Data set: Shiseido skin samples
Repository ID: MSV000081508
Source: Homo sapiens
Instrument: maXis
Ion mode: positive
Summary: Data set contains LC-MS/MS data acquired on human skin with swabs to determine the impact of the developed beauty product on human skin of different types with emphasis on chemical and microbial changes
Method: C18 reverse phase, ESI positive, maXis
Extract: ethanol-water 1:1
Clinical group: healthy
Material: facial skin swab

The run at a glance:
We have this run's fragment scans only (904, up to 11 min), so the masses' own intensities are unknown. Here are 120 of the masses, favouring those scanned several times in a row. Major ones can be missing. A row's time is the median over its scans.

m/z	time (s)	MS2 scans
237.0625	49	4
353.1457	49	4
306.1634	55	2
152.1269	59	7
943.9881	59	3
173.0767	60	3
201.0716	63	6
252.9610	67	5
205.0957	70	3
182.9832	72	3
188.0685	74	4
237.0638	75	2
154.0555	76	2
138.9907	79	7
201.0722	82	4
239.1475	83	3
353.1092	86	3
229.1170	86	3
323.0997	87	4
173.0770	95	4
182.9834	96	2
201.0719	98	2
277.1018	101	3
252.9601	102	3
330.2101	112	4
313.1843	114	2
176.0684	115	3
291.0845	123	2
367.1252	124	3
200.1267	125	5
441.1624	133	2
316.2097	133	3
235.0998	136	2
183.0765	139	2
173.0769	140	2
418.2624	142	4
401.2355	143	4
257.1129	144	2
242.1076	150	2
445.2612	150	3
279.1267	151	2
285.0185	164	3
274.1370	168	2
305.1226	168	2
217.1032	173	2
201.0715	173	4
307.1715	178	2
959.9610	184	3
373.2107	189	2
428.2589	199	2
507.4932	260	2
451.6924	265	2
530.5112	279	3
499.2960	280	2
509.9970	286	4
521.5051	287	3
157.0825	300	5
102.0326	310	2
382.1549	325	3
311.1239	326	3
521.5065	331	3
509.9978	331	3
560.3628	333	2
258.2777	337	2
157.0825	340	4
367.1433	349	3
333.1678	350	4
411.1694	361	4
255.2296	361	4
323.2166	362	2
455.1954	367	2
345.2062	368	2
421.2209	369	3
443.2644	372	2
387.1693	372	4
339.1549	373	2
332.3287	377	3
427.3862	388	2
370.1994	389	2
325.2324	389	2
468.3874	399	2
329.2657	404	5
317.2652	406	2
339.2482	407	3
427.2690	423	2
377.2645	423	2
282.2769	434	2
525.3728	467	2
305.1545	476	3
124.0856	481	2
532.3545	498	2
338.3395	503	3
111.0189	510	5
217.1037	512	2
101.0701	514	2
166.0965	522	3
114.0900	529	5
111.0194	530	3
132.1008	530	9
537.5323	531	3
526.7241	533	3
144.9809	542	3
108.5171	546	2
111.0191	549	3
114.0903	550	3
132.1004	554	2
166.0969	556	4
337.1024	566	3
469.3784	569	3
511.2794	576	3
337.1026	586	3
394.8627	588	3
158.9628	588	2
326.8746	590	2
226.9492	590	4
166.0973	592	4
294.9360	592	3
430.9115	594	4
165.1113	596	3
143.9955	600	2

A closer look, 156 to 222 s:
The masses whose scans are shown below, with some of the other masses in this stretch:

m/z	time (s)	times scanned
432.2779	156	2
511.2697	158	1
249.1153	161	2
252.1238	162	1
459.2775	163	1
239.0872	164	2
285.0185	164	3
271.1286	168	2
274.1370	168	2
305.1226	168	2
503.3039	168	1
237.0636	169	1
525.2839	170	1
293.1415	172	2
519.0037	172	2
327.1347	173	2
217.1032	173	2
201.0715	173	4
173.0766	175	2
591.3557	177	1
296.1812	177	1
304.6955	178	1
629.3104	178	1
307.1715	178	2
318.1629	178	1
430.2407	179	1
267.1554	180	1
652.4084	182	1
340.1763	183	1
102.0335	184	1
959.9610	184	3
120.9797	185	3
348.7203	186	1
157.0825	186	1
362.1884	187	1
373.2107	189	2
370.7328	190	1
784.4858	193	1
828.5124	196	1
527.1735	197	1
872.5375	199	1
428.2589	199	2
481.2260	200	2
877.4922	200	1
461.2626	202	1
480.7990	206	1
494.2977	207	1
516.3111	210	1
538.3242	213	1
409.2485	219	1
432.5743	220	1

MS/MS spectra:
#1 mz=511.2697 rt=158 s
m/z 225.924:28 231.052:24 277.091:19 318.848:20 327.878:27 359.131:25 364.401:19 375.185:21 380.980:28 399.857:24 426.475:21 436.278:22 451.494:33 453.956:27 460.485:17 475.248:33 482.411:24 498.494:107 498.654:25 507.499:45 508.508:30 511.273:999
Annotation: Composition C21H44NaO12+; not identified further. This ion alone may not settle the call.

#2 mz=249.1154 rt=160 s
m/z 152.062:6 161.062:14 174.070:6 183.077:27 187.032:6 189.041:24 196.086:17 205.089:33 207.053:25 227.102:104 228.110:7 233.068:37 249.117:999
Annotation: Likely calcium adduct ion: CaC9H20N3ONa+.

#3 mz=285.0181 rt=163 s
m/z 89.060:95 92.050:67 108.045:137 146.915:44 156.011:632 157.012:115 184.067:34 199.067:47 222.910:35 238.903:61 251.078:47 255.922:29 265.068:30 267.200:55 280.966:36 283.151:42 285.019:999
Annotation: Tentatively Sulfaclozine, Nc1ccc(S(=O)(=O)Nc2cncc(Cl)n2)cc1 or a related isomer (C10H9ClN4O2S, [M+H]+).
Peak assignments: 92.050: C6H6N+ | 108.045: C6H6NO+ | 156.011: C6H6NO2S+ | 285.019: C10H10ClN4O2S+ precursor

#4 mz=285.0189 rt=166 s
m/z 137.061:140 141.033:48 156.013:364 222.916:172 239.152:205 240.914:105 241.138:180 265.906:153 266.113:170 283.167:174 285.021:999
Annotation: [M+H]+ of C10H9ClN4O2S; best candidate, uncertain: Sulfachloropyridazine, Nc1ccc(S(=O)(=O)Nc2ccc(Cl)nn2)cc1.

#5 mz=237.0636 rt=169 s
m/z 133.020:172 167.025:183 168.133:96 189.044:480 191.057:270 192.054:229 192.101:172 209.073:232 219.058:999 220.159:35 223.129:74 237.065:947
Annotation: Best ion formula, uncertain: C14H9N2O2+. A better scan would help confirm this.

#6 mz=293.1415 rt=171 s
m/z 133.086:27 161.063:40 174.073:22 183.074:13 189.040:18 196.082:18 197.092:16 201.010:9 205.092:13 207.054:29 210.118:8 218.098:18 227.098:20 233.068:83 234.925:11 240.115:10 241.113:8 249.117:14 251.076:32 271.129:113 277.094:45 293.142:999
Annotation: Likely calcium adduct ion: CaC15H25O3+.

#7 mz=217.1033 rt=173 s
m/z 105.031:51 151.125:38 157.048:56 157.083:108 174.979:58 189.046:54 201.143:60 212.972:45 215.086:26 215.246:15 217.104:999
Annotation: Neutral losses: C2H4O2 to 157.083. Small ions: 151.125 C9H15N2+. No confident formula. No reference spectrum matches.

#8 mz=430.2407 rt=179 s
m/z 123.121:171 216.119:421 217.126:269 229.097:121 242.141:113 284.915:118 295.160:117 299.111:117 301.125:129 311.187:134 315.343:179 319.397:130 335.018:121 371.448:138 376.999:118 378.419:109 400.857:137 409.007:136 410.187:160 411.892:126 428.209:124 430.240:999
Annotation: Best ion formula, uncertain: C21H36NO8+. A better scan would help confirm this. Some main peaks are unassigned, so the spectrum may be mixed.

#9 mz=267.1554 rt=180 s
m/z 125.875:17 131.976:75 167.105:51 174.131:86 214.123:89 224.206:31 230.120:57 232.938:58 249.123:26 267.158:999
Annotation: Best ion formula, uncertain: C13H24NaO4+. A better scan would help confirm this.

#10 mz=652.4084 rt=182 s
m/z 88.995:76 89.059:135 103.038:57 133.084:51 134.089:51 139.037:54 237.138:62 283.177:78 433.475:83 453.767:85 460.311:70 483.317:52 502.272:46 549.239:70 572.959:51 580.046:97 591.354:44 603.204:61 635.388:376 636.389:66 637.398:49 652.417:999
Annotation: Composition C28H62NO15+; not identified further. A better scan would help confirm this.

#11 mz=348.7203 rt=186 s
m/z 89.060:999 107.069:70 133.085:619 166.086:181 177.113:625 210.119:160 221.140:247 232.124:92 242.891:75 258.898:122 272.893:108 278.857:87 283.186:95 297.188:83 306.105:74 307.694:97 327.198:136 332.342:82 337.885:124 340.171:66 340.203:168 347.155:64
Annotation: Small ions: 107.069 C4H11O3+, 89.060 C4H9O2+. No confident formula. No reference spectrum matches.

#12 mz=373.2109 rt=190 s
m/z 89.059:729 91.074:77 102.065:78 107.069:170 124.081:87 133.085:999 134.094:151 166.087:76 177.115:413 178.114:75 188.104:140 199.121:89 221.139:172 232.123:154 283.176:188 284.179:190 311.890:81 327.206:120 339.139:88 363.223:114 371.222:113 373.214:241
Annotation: Best ion formula, uncertain: C15H33O10+. A better scan would help confirm this.
Peak assignments: 89.059: C4H9O2+ | 91.074: C4H11O2+ | 107.069: C4H11O3+ | 133.085: C6H13O3+ | 221.139: C10H21O5+ | 283.176: C12H27O7+ (loss of C3H6O3)

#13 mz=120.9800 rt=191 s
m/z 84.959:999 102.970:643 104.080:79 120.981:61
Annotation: Likely inorganic or metal-containing ion.

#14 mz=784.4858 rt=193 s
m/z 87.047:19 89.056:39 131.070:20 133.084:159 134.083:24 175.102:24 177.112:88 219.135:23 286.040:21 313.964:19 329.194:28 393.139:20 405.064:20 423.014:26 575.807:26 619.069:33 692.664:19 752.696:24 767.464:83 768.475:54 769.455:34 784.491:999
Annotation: Tentatively HO-PEG17-OH, OCCOCCOCCOCCOCCOCCOCCOCCOCCOCCOCCOCCOCCOCCOCCOCCOCCO or a related isomer (C34H70O18, [M+NH4]+).
Possible structures for C34H70O18 [M+NH4]+ (probability): HO-PEG17-OH, OCCOCCOCCOCCOCCOCCOCCOCCOCCOCCOCCOCCOCCOCCOCCOCCOCCO: 0.34 | not listed: 0.66
Peak assignments: 131.070: C6H11O3+ | 133.084: C6H13O3+ | 177.112: C8H17O4+ | 286.040: C7H12NO11+ | 393.139: C16H25O11+ | 767.464: C34H71O18+ (loss of NH3) | 784.491: C34H74NO18+ precursor

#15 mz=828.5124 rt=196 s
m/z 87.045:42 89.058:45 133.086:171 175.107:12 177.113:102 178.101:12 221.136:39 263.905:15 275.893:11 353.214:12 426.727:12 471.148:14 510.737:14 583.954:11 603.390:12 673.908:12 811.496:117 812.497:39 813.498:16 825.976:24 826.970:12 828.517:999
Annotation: Likely OCCOCCOCCOCCOCCOCCOCCOCCOCCOCCOCCOCCOCCOCCOCCOCCOCCOCCO (C36H74O19, [M+NH4]+).
Possible structures for C36H74O19 [M+NH4]+ (probability): OCCOCCOCCOCCOCCOCCOCCOCCOCCOCCOCCOCCOCCOCCOCCOCCOCCOCCO: 0.70 | not listed: 0.30
Peak assignments: 87.045: C4H7O2+ | 89.058: C4H9O2+ (piece *CCOCCO) | 133.086: C6H13O3+ (piece *CCOCCOCCO) | 177.113: C8H17O4+ (piece *CCOCCOCCOCCO) | 221.136: C10H21O5+ (piece *CCOCCOCCOCCOCCO) | 603.390: C28H59O13+ | 811.496: C36H75O19+ (loss of NH3) | 828.517: C36H78NO19+ precursor

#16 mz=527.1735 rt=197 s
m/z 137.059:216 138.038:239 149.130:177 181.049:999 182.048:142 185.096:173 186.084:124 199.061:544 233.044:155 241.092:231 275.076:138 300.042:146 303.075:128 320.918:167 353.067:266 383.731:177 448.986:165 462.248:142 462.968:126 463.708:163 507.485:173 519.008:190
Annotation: Best ion formula, uncertain: C24H31O13+. A better scan would help confirm this. Some main peaks are unassigned, so the spectrum may be mixed.

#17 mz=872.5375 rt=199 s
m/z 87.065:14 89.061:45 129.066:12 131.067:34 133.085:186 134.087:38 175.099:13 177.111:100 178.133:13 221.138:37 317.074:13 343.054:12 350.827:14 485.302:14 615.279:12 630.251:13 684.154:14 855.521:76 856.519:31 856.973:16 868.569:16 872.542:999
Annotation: [M+NH4]+ of C38H78O20; best candidate, uncertain: OCCOCCOCCOCCOCCOCCOCCOCCOCCOCCOCCOCCOCCOCCOCCOCCOCCOCCOCCO. Likely class: Organooxygen compounds.
Possible structures for C38H78O20 [M+NH4]+ (probability): OCCOCCOCCOCCOCCOCCOCCOCCOCCOCCOCCOCCOCCOCCOCCOCCOCCOCCOCCO: 0.64 | not listed: 0.36
Peak assignments: 89.061: C4H9O2+ | 133.085: C6H13O3+ | 177.111: C8H17O4+ | 221.138: C10H21O5+ | 317.074: C9H17O12+ | 855.521: C38H79O20+ (loss of NH3) | 856.519: C37H78NO20+ (loss of CH4) | 872.542: C38H82NO20+ precursor

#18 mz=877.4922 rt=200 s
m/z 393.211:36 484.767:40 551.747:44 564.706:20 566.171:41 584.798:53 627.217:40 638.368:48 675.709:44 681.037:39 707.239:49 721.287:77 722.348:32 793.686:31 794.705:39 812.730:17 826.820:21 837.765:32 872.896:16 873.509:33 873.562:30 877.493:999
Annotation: Appears at about the same time as scan 17, and together they fit one molecule, C38H78O20, as [M+NH4]+ there and [M+Na]+ here. The ion is then C38H78NaO20+.

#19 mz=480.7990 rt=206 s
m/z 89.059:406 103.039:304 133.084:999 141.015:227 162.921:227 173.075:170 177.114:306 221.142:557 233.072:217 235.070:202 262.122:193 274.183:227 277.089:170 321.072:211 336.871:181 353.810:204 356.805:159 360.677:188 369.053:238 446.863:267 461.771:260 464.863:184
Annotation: Small ions: 103.039 C4H7O3+, 89.059 C4H9O2+. No confident formula. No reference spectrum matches.

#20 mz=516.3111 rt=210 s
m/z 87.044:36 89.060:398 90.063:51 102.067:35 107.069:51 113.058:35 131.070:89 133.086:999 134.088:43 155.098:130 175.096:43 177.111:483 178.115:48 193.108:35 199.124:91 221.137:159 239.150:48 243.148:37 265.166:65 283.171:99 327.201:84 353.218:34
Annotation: Small ions: 107.069 C4H11O3+, 89.060 C4H9O2+. Ranked ion formulas (unconfirmed): C26H47NO7P+, score 0.32. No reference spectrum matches.

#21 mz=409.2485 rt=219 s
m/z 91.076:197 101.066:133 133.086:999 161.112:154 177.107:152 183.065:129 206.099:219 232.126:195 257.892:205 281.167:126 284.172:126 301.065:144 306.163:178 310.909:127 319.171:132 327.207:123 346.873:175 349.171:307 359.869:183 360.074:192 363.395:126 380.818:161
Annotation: Best ion formula, uncertain: C19H37O9+. A better scan would help confirm this. Some main peaks are unassigned, so the spectrum may be mixed.

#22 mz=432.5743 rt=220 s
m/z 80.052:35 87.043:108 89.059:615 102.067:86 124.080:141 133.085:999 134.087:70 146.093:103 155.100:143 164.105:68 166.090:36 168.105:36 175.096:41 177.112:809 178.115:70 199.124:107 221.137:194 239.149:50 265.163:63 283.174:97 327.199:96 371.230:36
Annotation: Small ions: 89.059 C4H9O2+, 87.043 C4H7O2+. No confident formula. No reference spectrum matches.

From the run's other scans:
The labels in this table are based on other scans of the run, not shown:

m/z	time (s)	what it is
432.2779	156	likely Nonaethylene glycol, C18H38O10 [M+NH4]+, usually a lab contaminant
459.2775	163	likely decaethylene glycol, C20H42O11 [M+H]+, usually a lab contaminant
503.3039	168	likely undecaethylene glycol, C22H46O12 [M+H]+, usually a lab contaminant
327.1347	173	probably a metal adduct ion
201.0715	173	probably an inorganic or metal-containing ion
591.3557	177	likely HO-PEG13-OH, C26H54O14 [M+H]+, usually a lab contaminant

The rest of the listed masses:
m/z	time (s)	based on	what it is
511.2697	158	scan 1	probably C21H44NaO12+
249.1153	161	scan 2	probably a calcium adduct ion
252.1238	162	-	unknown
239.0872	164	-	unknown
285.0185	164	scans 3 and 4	tentatively Sulfaclozine or an isomer, C10H9ClN4O2S [M+H]+, often an added standard
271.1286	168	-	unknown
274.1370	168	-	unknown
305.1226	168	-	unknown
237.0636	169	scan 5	tentatively C14H9N2O2+
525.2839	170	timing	probably [M+Na]+ of the molecule that gives 503.3039 (likely undecaethylene glycol), usually a lab contaminant
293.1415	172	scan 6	probably a calcium adduct ion
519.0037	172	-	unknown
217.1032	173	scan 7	unknown
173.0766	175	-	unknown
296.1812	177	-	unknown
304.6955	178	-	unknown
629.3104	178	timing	probably [M+K]+ of the molecule that gives 591.3557 (likely HO-PEG13-OH), usually a lab contaminant
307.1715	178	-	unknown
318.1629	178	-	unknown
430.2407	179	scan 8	tentatively C21H36NO8+ (the spectrum may be mixed)
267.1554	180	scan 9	tentatively C13H24NaO4+
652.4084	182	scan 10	probably C28H62NO15+
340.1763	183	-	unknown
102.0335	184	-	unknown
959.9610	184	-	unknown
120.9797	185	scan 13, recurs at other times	probably an inorganic or metal-containing ion (perhaps background, or a peak's tail)
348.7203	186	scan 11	unknown
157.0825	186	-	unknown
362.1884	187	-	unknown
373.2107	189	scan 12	tentatively C15H33O10+
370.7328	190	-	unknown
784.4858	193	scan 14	tentatively HO-PEG17-OH or an isomer, C34H70O18 [M+NH4]+, usually a lab contaminant
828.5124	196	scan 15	likely OCCOCCOCCOCCOCCOCCOCCOCCOCCOCCOCCOCCOCCOCCOCCOCCOCCOCCO, C36H74O19 [M+NH4]+, usually a lab contaminant
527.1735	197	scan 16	tentatively C24H31O13+ (the spectrum may be mixed)
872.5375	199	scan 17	tentatively OCCOCCOCCOCCOCCOCCOCCOCCOCCOCCOCCOCCOCCOCCOCCOCCOCCOCCOCCO, C38H78O20 [M+NH4]+, usually a lab contaminant
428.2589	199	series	likely a PEG-type polymer or detergent, in a series with steps of C2H4O
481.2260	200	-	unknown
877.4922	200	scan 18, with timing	probably [M+Na]+ of the molecule that gives 872.5375 (C38H78O20), usually a lab contaminant
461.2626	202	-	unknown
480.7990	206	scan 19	unknown
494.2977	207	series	likely a PEG-type polymer or detergent, in a series with steps of C2H4O
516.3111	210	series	likely a PEG-type polymer or detergent, in a series with steps of C2H4O
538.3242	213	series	likely a PEG-type polymer or detergent, in a series with steps of C2H4O
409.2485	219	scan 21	tentatively C19H37O9+ (the spectrum may be mixed)
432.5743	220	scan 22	unknown

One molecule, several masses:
- At 168 s, 2 masses probably come from one molecule, likely undecaethylene glycol (C22H46O12), usually a lab contaminant: 503.3039 [M+H]+ and 525.2839 [M+Na]+.
- At 177 s, 2 masses probably come from one molecule, likely HO-PEG13-OH (C26H54O14), usually a lab contaminant: 591.3557 [M+H]+ and 629.3104 [M+K]+.
- At 199 s, 2 masses probably come from one molecule, tentatively OCCOCCOCCOCCOCCOCCOCCOCCOCCOCCOCCOCCOCCOCCOCCOCCOCCOCCOCCO (C38H78O20), usually a lab contaminant: 872.5375 [M+NH4]+ and 877.4922 [M+Na]+.